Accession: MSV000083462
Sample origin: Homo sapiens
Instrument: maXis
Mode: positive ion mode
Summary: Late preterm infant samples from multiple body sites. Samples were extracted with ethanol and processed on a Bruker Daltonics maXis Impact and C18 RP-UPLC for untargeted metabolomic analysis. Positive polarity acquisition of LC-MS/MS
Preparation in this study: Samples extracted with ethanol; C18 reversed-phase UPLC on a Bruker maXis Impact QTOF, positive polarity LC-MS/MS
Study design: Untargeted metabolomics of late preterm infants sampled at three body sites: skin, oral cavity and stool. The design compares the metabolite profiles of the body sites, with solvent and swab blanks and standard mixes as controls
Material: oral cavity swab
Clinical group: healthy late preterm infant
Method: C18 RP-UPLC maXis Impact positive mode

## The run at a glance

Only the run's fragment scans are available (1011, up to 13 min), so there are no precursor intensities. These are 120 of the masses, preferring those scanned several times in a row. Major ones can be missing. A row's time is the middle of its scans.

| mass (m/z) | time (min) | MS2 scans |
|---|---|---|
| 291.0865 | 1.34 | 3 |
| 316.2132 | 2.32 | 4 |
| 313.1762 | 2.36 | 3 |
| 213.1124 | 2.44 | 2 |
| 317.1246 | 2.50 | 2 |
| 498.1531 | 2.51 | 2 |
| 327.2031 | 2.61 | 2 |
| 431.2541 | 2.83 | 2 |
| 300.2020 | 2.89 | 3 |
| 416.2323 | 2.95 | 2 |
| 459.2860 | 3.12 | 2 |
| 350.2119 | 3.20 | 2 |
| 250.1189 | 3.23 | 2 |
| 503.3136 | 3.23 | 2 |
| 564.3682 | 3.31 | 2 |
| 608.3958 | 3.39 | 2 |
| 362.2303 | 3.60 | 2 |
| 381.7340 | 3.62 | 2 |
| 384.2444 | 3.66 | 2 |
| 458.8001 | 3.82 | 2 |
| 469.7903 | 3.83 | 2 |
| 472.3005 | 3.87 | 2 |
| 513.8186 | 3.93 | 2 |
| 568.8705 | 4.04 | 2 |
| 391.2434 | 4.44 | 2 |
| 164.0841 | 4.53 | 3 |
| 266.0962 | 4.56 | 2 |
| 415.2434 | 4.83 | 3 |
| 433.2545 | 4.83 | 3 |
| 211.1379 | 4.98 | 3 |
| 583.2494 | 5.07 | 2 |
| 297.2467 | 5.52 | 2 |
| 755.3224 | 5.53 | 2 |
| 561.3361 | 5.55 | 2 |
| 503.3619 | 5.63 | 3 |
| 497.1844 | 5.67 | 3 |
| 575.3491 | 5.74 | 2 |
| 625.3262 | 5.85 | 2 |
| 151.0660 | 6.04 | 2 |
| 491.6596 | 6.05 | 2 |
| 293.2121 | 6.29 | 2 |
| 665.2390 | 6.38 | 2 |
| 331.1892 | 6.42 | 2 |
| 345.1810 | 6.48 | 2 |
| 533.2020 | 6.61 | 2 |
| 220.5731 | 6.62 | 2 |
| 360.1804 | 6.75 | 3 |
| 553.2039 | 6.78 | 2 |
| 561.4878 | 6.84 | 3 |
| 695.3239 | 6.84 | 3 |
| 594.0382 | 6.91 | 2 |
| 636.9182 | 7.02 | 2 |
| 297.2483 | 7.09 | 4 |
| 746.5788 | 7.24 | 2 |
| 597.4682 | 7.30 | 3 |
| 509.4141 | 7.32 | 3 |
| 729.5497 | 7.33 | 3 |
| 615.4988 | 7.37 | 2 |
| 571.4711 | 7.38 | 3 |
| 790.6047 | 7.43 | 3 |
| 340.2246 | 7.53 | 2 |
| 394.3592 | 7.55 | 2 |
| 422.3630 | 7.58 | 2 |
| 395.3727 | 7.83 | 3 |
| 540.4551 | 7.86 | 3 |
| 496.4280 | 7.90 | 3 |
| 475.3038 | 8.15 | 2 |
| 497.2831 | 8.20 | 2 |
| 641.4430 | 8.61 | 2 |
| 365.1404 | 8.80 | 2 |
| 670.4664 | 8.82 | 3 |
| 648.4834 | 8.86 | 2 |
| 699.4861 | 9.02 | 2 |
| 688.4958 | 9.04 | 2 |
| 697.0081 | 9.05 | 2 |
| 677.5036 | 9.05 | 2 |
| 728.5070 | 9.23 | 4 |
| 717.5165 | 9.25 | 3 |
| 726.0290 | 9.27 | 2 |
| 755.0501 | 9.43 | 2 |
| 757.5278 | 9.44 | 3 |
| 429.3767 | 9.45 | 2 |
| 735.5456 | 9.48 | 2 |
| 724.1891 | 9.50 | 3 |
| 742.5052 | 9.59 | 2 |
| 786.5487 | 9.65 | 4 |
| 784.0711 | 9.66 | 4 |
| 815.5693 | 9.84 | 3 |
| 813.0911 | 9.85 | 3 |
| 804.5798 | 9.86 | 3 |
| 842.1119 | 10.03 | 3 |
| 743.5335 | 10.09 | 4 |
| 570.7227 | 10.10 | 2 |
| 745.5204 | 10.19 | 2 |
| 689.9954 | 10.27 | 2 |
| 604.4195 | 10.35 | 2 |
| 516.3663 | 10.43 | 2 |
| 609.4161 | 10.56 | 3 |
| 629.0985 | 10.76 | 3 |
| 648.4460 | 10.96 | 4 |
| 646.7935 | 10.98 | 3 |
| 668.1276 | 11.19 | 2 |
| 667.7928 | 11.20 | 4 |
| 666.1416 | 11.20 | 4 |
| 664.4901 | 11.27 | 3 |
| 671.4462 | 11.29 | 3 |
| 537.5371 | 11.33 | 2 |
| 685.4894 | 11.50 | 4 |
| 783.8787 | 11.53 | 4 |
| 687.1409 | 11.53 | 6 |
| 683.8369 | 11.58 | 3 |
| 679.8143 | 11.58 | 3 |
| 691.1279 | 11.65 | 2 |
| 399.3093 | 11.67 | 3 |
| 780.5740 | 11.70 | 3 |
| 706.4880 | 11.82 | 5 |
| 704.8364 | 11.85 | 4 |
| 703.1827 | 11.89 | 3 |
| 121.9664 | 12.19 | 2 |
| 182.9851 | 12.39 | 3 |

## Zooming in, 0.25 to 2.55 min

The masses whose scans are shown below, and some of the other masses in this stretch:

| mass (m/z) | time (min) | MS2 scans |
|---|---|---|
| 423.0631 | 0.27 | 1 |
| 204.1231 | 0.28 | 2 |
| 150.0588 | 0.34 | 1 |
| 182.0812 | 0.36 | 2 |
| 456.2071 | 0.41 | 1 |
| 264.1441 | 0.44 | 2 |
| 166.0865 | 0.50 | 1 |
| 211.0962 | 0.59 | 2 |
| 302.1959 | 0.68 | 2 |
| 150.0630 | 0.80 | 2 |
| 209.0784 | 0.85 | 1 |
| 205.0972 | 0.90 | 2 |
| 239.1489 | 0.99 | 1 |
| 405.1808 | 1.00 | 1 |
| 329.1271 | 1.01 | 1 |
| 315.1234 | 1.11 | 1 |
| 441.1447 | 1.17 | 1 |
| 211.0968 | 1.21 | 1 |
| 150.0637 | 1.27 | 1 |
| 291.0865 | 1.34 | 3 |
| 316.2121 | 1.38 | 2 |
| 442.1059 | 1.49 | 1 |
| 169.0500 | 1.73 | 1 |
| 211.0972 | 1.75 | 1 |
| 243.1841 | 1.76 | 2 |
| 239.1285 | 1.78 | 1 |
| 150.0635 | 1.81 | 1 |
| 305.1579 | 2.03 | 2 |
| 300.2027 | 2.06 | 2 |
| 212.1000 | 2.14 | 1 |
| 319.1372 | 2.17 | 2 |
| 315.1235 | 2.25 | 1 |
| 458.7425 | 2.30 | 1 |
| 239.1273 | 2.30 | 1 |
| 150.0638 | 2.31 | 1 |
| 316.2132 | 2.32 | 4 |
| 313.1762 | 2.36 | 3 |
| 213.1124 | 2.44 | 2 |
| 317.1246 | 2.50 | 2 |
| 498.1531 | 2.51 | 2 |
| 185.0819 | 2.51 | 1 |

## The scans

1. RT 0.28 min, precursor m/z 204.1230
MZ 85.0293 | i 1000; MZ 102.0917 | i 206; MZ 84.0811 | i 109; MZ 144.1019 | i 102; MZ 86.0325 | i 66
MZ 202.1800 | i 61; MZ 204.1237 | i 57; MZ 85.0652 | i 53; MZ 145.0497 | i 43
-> Ion formula C9H18NO4+; adduct and structure open.
Fragment ions: 204.1237: C9H18NO4+ precursor; 145.0497: C6H9O4+ loss of C3H9N; 144.1019: C7H14NO2+ loss of C2H4O2; 102.0917: C5H12NO+ loss of C4H6O3; 85.0652: C5H9O+ loss of C4H9NO3; 85.0293: C4H5O2+ loss of C5H13NO2; 84.0811: C5H10N+ loss of C4H8O4

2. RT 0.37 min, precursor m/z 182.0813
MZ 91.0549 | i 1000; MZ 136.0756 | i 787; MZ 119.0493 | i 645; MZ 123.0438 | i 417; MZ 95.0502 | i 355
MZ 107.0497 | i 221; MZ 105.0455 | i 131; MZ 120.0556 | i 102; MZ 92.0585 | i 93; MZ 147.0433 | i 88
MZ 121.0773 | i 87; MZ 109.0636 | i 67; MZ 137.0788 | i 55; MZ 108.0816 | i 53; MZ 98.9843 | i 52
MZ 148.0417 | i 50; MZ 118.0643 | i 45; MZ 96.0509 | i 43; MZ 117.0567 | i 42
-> C9H11NO3, [M+H]+: Tyrosine or an isomer (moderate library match). NC(Cc1ccc(O)cc1)C(=O)O The spectrum does not separate it from 3-Hydroxyphenylalanine (NC(Cc1cccc(O)c1)C(=O)O).
Fragment ions: 147.0433: C9H7O2+ loss of H2O + NH3; 136.0756: C8H10NO+ loss of CH2O2; 123.0438: C7H7O2+ loss of C2H5NO; 119.0493: C8H7O+ loss of CH5NO2; 118.0643: C8H8N+ loss of CH2O2 + H2O; 107.0497: C7H7O+ loss of C2H5NO2; 95.0502: C6H7O+ loss of C3H5NO2; 91.0549: C7H7+ loss of C2H5NO3

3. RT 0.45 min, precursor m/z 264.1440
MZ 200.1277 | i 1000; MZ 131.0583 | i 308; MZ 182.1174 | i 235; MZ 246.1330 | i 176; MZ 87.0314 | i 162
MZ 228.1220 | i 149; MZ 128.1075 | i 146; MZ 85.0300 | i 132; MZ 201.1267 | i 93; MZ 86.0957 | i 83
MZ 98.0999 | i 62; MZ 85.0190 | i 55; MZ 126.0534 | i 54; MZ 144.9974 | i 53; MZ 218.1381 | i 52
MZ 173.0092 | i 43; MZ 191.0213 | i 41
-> C11H22NO6+; most likely C11H21NO6 as [M+H]+. No structure assigned. Likely class: Carboxylic acids and derivatives.
Fragment ions: 246.1330: C11H20NO5+ loss of H2O; 228.1220: C11H18NO4+ loss of 2 H2O; 218.1381: C10H20NO4+ loss of CH2O2; 200.1277: C10H18NO3+ loss of CH2O2 + H2O; 182.1174: C10H16NO2+; 128.1075: C7H14NO+ loss of C4H8O5; 86.0957: C5H12N+ loss of C6H10O6; 85.0300: C4H5O2+ loss of C7H17NO4
Ranked candidates for C11H21NO6 [M+H]+: CC(C)CC(NCC(=O)C(O)C(O)CO)C(=O)O, p=0.19; CC(C)CC(NCC1(O)OCC(O)C1O)C(=O)O (in silico), p=0.16; none of these, p=0.65

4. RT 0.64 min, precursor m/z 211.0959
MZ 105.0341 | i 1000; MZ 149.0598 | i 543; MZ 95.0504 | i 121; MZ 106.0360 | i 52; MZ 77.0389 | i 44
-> [M+H]+ of C11H14O4, probably 2-(2-Hydroxyethoxy)ethyl benzoate, O=C(OCCOCCO)c1ccccc1. Likely class: Benzene and substituted derivatives.
Fragment ions: 149.0598: C9H9O2+ (*CCOC(=O)c1ccccc1); 105.0341: C7H5O+ benzoyl; 95.0504: C6H7O+ loss of C5H8O3; 77.0389: C6H5+ phenyl
Ranked candidates for C11H14O4 [M+H]+: 2-(2-Hydroxyethoxy)ethyl benzoate, O=C(OCCOCCO)c1ccccc1, p=0.75; none of these, p=0.25

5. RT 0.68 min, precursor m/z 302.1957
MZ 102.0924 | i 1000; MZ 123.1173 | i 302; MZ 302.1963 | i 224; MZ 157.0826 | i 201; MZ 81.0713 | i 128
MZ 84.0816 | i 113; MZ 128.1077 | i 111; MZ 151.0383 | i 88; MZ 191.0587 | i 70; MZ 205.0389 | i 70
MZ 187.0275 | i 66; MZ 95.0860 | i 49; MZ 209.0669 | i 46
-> Tentatively CC1(C)CC(OC(=O)CCC(=O)O)CC(C)(C)N1CCO (C15H27NO5, [M+H]+).
Fragment ions: 302.1963: C15H28NO5+ precursor; 151.0383: C8H7O3+; 128.1077: C7H14NO+ loss of C8H14O4; 123.1173: C9H15+ loss of C6H13NO5; 102.0924: C5H12NO+; 95.0860: C7H11+; 84.0816: C5H10N+; 81.0713: C6H9+
Ranked candidates for C15H27NO5 [M+H]+: CC1(C)CC(OC(=O)CCC(=O)O)CC(C)(C)N1CCO, p=0.61; CC1(C)CC(O)CC(C)(C)N1CCOC(=O)CCC(=O)O, p=0.05; CCON1C(C)(C)CC(OC(=O)CCC(=O)O)CC1(C)C, p=0.04; CC(O)N1C(C)(C)CC(OC(=O)CCC(=O)O)CC1(C)C, p=0.03; none of these, p=0.27

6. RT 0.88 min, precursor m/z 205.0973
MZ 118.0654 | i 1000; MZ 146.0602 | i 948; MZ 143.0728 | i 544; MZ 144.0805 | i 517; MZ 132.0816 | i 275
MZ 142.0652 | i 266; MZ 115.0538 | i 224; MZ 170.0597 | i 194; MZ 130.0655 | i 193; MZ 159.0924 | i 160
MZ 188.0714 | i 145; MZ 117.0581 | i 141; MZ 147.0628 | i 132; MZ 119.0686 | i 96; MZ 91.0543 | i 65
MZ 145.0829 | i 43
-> [M+H]+, C11H12N2O2, NC(Cc1c[nH]c2ccccc12)C(=O)O, Tryptophan [level 2].
Fragment ions: 188.0714: C11H10NO2+ loss of NH3; 170.0597: C11H8NO+ loss of H2O + NH3; 159.0924: C10H11N2+ tryptophan immonium; 146.0602: C9H8NO+ loss of C2H5NO; 144.0805: C10H10N+ loss of CH3NO2; 142.0652: C10H8N+ loss of CH5NO2; 132.0816: C9H10N+ (*Cc1c[nH]c2ccccc12); 130.0655: C9H8N+ indolylmethyl (quinolinium); 118.0654: C8H8N+ (*c1c[nH]c2ccccc12); 115.0538: C9H7+ loss of C2H6N2O2; 91.0543: C7H7+ loss of C4H6N2O2

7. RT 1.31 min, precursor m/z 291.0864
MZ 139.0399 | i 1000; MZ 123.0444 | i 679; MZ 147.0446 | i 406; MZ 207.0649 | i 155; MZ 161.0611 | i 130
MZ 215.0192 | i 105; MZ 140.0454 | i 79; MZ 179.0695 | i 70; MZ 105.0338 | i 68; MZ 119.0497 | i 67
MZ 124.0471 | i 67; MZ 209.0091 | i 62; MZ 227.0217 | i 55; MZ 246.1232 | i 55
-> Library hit: epicatechin; C15H14O6; [M+H]+; Oc1cc(O)c2c(c1)OC(c1ccc(O)c(O)c1)C(O)C2. The isomer 3`,4,4`,5,7-Pentahydroxyflavan (Oc1cc(O)c2c(c1)OC(c1ccc(O)c(O)c1)CC2O) fits about as well.
Fragment ions: 207.0649: C11H11O4+ loss of C4H4O2; 179.0695: C10H11O3+ loss of C5H4O3; 161.0611: C10H9O2+ loss of C5H6O4; 147.0446: C9H7O2+ loss of C6H8O4; 139.0399: C7H7O3+ loss of C8H8O3; 123.0444: C7H7O2+ loss of C8H8O4; 119.0497: C8H7O+ loss of C7H8O5

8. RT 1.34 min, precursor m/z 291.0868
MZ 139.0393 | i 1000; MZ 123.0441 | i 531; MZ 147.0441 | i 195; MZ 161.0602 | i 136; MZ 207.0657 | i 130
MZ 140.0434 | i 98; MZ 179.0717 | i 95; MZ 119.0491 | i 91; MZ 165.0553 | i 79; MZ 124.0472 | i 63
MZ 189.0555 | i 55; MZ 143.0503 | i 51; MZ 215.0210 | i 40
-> Neutral formula C15H14O6 ([M+H]+); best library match epicatechin, SMILES Oc1cc(O)c2c(c1)OC(c1ccc(O)c(O)c1)C(O)C2. The isomer 3`,4,4`,5,7-Pentahydroxyflavan (Oc1cc(O)c2c(c1)OC(c1ccc(O)c(O)c1)CC2O) fits about as well.
Fragment ions: 207.0657: C11H11O4+ loss of C4H4O2; 189.0555: C11H9O3+ loss of C4H6O3; 179.0717: C10H11O3+ loss of C5H4O3; 165.0553: C9H9O3+ loss of C6H6O3; 161.0602: C10H9O2+ loss of C5H6O4; 147.0441: C9H7O2+ loss of C6H8O4; 143.0503: C10H7O+ loss of C5H8O5; 139.0393: C7H7O3+ loss of C8H8O3; 123.0441: C7H7O2+ loss of C8H8O4; 119.0491: C8H7O+ loss of C7H8O5

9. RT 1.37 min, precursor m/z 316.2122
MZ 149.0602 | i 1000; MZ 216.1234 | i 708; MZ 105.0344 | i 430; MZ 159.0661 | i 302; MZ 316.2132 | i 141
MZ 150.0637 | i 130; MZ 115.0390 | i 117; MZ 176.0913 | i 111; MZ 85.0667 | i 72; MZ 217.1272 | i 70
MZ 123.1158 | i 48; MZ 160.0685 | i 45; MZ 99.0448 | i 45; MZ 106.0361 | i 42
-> [M+H]+ of C16H29NO5; a weak lead is COC(=O)CCC(=O)OCCN1C(C)(C)CC(O)CC1(C)C or something close to it.
Fragment ions: 316.2132: C16H30NO5+ precursor; 216.1234: C10H18NO4+ loss of C6H12O; 176.0913: C7H14NO4+ loss of C9H16O; 159.0661: C7H11O4+ loss of C9H19NO; 149.0602: C9H9O2+; 115.0390: C5H7O3+; 105.0344: C7H5O+; 99.0448: C5H7O2+
Ranked candidates for C16H29NO5 [M+H]+: COC(=O)CCC(=O)OCCN1C(C)(C)CC(O)CC1(C)C, p=0.41; C=C(CC(=O)OC)OOCCN1C(C)(C)CC(O)CC1(C)C, p=0.07; COC(=O)CCC(=O)OCCN1C(C)(C)CCC(O)C1(C)C, p=0.05; none of these, p=0.47

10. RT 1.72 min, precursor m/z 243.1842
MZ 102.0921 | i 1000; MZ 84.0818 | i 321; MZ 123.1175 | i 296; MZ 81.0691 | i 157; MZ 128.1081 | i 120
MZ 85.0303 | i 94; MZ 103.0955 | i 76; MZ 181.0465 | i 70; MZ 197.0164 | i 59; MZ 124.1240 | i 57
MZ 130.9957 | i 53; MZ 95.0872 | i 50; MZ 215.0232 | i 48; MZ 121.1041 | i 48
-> Small ions: 123.1175 C9H15+, 84.0818 C5H10N+. Commonly read as 84.0818 (lysine or pipecolate immonium), though other structures fit. No confident formula. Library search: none.

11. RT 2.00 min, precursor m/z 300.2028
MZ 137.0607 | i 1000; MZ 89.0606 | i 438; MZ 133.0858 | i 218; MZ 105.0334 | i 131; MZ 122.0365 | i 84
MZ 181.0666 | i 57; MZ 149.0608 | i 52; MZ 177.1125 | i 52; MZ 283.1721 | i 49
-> [M+NH4]+ of C12H26O7, probably Hexaethylene glycol, OCCOCCOCCOCCOCCOCCO. Likely class: Organooxygen compounds.
Fragment ions: 149.0608: C9H9O2+; 137.0607: C8H9O2+; 133.0858: C6H13O3+ (*CCOCCOCCO); 105.0334: C7H5O+; 89.0606: C4H9O2+ (*CCOCCO)
Ranked candidates for C12H26O7 [M+NH4]+: Hexaethylene glycol, OCCOCCOCCOCCOCCOCCO, p=0.86; none of these, p=0.14

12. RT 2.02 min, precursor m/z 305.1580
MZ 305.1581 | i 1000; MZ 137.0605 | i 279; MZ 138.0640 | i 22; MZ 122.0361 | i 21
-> Comes out with scan 11, and together they fit one molecule, C12H26O7, as [M+NH4]+ there and [M+Na]+ here. [M+Na]+ of C12H26O7, probably Hexaethylene glycol, OCCOCCOCCOCCOCCOCCO. Another ion of the same compound would help confirm this.
Fragment ions: 305.1581: C12H26NaO7+ precursor; 137.0605: C8H9O2+

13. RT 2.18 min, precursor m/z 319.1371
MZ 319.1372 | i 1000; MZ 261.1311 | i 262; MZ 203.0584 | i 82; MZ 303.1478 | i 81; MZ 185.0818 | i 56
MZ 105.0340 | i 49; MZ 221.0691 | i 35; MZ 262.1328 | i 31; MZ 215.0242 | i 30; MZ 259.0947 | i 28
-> Best ion formula, uncertain: C12H24NaO8+.
Fragment ions: 319.1372: C12H24NaO8+ precursor; 261.1311: C10H22NaO6+ loss of C2H2O2; 185.0818: C9H13O4+; 105.0340: C7H5O+

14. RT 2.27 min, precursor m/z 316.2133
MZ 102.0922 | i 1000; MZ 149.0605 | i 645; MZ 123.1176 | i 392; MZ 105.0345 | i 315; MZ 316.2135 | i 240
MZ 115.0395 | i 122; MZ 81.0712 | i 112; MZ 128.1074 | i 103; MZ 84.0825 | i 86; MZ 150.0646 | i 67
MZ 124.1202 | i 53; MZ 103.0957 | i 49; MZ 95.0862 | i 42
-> C16H30NO5+; most likely C16H29NO5 as [M+H]+. No structure assigned.
Fragment ions: 316.2135: C16H30NO5+ precursor; 149.0605: C9H9O2+; 128.1074: C7H14NO+ loss of C9H16O4; 123.1176: C9H15+ loss of C7H15NO5; 115.0395: C5H7O3+; 105.0345: C7H5O+; 102.0922: C5H12NO+; 95.0862: C7H11+; 84.0825: C5H10N+; 81.0712: C6H9+
Ranked candidates for C16H29NO5 [M+H]+: COC(=O)CCC(=O)OCCN1C(C)(C)CC(O)CC1(C)C, p=0.21; COC(=O)CCC(=O)OC1CC(C)(C)N(CCO)C(C)(C)C1 (in silico), p=0.06; none of these, p=0.73

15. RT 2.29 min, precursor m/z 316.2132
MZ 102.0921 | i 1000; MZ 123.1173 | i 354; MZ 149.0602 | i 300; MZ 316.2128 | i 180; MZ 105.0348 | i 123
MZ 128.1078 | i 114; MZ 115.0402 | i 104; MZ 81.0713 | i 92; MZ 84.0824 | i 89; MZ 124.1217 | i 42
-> C16H30NO5+; most likely C16H29NO5 as [M+H]+. No structure assigned.
Fragment ions: 316.2128: C16H30NO5+ precursor; 149.0602: C9H9O2+; 128.1078: C7H14NO+ loss of C9H16O4; 123.1173: C9H15+ loss of C7H15NO5; 115.0402: C5H7O3+; 105.0348: C7H5O+; 102.0921: C5H12NO+; 84.0824: C5H10N+; 81.0713: C6H9+
Ranked candidates for C16H29NO5 [M+H]+: COC(=O)CCC(=O)OCCN1C(C)(C)CC(O)CC1(C)C, p=0.21; COC(=O)CCC(=O)OC1CC(C)(C)N(CCO)C(C)(C)C1 (in silico), p=0.06; none of these, p=0.73

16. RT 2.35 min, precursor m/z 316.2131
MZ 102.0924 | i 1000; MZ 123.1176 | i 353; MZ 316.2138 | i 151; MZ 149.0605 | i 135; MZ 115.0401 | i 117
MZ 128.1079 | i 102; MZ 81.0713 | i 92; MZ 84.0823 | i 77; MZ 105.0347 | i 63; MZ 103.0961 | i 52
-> C16H30NO5+; most likely C16H29NO5 as [M+H]+. No structure assigned. Likely class: Fatty Acyls.
Fragment ions: 316.2138: C16H30NO5+ precursor; 149.0605: C9H9O2+; 128.1079: C7H14NO+ loss of C9H16O4; 123.1176: C9H15+ loss of C7H15NO5; 115.0401: C5H7O3+; 105.0347: C7H5O+; 102.0924: C5H12NO+; 84.0823: C5H10N+; 81.0713: C6H9+
Ranked candidates for C16H29NO5 [M+H]+: COC(=O)CCC(=O)OCCN1C(C)(C)CC(O)CC1(C)C, p=0.11; CC1(C)CC(OC(=O)CCCC(=O)O)CC(C)(C)N1CCO (in silico), p=0.03; COC(=O)CCC(=O)OC1CC(C)(C)N(CCO)C(C)(C)C1 (in silico), p=0.03; none of these, p=0.83

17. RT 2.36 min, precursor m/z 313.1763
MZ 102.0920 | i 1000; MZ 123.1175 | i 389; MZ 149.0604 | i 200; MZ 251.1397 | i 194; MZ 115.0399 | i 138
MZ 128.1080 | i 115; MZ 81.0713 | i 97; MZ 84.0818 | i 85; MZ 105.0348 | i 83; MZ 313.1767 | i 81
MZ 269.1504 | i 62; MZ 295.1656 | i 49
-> Best formula C15H24N2O5 as [M+H]+; not identified further.
Fragment ions: 313.1767: C15H25N2O5+ precursor; 295.1656: C15H23N2O4+ loss of H2O; 269.1504: C13H21N2O4+ loss of C2H4O; 251.1397: C13H19N2O3+ loss of C2H6O2; 149.0604: C9H9O2+ loss of C6H16N2O3; 128.1080: C7H14NO+ loss of C8H11NO4; 123.1175: C9H15+ loss of C6H10N2O5; 115.0399: C5H7O3+ loss of C10H18N2O2; 105.0348: C7H5O+; 102.0920: C5H12NO+; 84.0818: C5H10N+; 81.0713: C6H9+

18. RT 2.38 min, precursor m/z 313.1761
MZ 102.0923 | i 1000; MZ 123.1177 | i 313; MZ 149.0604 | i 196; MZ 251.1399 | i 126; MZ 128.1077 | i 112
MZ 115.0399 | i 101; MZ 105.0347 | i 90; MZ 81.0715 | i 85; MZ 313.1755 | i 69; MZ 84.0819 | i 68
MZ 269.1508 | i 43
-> Ranked ion formulas (unconfirmed): C15H25N2O5+ 0.89. Top candidate: [M+H]+ of C15H24N2O5. Under C15H25N2O5+: assigned product ions: 269.1508 C13H21N2O4+, 251.1399 C13H19N2O3+, 149.0604 C9H9O2+, 128.1077 C7H14NO+, 123.1177 C9H15+, 115.0399 C5H7O3+, 105.0347 C7H5O+, 102.0923 C5H12NO+, 84.0819 C5H10N+, 81.0715 C6H9+. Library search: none.

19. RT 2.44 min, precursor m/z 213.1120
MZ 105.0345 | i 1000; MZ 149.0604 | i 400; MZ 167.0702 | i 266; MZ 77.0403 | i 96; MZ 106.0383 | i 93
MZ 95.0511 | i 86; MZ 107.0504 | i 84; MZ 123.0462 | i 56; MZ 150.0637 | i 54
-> C11H17O4+; most likely C11H16O4 as [M+H]+. No structure assigned.
Fragment ions: 167.0702: C9H11O3+ loss of C2H6O; 149.0604: C9H9O2+; 107.0504: C7H7O+ loss of C4H10O3; 105.0345: C7H5O+
Ranked candidates for C11H16O4 [M+H]+: 4-(3-hydroxypropyl)-2,6-dimethoxyphenol, COc1cc(CCCO)cc(OC)c1O, p=0.11; 2-[2-hydroxyethoxy(phenyl)methoxy]ethanol, OCCOC(OCCO)c1ccccc1, p=0.04; none of these, p=0.85

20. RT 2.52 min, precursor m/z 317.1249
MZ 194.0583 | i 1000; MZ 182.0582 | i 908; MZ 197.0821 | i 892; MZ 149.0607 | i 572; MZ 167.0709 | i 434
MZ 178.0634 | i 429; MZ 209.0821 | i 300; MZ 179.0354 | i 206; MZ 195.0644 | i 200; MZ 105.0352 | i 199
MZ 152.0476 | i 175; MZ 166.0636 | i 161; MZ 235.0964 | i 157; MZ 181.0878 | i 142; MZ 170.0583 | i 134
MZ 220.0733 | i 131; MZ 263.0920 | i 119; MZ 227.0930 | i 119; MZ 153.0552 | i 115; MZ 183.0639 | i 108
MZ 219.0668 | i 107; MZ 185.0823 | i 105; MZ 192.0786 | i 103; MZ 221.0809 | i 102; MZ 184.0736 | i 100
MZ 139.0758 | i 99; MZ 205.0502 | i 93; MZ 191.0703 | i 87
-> Best ion formula, uncertain: C14H21O8+. Possibly formed in the source.
Fragment ions: 263.0920: C14H15O5+ loss of 3 H2O; 235.0964: C13H15O4+; 227.0930: C11H15O5+ loss of C3H6O3; 221.0809: C12H13O4+; 219.0668: C12H11O4+; 209.0821: C11H13O4+ loss of C3H8O4; 205.0502: C11H9O4+; 197.0821: C10H13O4+ loss of C4H8O4; 191.0703: C11H11O3+; 185.0823: C9H13O4+ loss of C5H8O4; 181.0878: C10H13O3+ loss of C4H8O5; 167.0709: C9H11O3+ loss of C5H10O5; 153.0552: C8H9O3+ loss of C6H12O5; 149.0607: C9H9O2+ loss of C5H12O6; 139.0758: C8H11O2+ loss of C6H10O6; 105.0352: C7H5O+

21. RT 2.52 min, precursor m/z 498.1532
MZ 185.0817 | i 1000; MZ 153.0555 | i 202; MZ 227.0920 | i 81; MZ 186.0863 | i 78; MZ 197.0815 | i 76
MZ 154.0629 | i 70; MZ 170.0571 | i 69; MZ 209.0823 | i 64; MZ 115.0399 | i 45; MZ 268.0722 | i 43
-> Best ion formula, uncertain: C19H29N3NaO9S+. Another ion of the same compound would help confirm this.
Fragment ions: 227.0920: C11H15O5+; 209.0823: C11H13O4+; 197.0815: C10H13O4+; 185.0817: C9H13O4+; 153.0555: C8H9O3+; 115.0399: C5H7O3+

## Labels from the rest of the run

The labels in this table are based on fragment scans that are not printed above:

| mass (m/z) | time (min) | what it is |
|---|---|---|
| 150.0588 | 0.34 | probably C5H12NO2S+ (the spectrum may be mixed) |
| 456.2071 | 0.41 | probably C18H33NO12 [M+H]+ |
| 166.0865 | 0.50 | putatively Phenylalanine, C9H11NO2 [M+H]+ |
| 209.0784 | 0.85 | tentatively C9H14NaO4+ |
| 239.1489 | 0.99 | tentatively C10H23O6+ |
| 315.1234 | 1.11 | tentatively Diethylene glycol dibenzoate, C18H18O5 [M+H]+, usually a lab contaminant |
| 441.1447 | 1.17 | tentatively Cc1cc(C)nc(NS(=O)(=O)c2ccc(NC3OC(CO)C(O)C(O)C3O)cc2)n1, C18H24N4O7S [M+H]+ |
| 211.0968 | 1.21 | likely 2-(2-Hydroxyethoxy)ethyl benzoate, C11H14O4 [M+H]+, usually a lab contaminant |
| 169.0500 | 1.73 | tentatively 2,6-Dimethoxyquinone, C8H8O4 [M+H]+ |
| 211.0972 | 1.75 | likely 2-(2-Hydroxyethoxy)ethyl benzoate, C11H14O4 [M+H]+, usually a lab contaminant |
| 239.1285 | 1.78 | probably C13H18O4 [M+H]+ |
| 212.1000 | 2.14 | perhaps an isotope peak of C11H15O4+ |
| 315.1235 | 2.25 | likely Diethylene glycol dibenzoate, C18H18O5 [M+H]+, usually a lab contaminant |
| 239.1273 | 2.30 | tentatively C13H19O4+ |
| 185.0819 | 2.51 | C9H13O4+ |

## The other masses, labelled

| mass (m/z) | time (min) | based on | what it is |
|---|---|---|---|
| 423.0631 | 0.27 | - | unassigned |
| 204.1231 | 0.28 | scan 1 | C9H18NO4+ |
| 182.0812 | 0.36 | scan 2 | tentatively Tyrosine or an isomer, C9H11NO3 [M+H]+ |
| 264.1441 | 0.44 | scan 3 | probably C11H21NO6 [M+H]+ |
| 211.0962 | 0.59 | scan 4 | likely 2-(2-Hydroxyethoxy)ethyl benzoate, C11H14O4 [M+H]+, usually a lab contaminant |
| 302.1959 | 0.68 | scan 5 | tentatively CC1(C)CC(OC(=O)CCC(=O)O)CC(C)(C)N1CCO, C15H27NO5 [M+H]+, usually a lab contaminant |
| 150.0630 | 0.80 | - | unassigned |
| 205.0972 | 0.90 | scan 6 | putatively Tryptophan, C11H12N2O2 [M+H]+ |
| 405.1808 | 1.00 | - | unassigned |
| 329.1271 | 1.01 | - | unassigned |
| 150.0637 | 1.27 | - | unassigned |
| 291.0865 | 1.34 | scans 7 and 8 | putatively epicatechin or an isomer, C15H14O6 [M+H]+ |
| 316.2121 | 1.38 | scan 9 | tentatively COC(=O)CCC(=O)OCCN1C(C)(C)CC(O)CC1(C)C or an isomer, C16H29NO5 [M+H]+, usually a lab contaminant |
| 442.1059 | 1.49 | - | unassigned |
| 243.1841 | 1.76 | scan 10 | unassigned |
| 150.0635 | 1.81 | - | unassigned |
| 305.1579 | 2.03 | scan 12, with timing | probably [M+Na]+ of the molecule that gives 300.2027 (likely Hexaethylene glycol), usually a lab contaminant |
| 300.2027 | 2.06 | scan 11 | likely Hexaethylene glycol, C12H26O7 [M+NH4]+, usually a lab contaminant |
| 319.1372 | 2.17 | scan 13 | tentatively C12H24NaO8+ |
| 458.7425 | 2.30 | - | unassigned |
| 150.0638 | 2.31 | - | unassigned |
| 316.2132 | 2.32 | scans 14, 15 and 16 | probably C16H29NO5 [M+H]+ |
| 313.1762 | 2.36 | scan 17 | probably C15H24N2O5 [M+H]+ |
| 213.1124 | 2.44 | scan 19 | probably C11H16O4 [M+H]+ |
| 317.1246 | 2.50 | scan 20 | tentatively C14H21O8+ |
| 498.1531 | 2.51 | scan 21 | tentatively C19H29N3NaO9S+ |

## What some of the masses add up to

- At 2.06 min, 2 masses probably come from one molecule, likely Hexaethylene glycol (C12H26O7), usually a lab contaminant: 300.2027 [M+NH4]+ and 305.1579 [M+Na]+.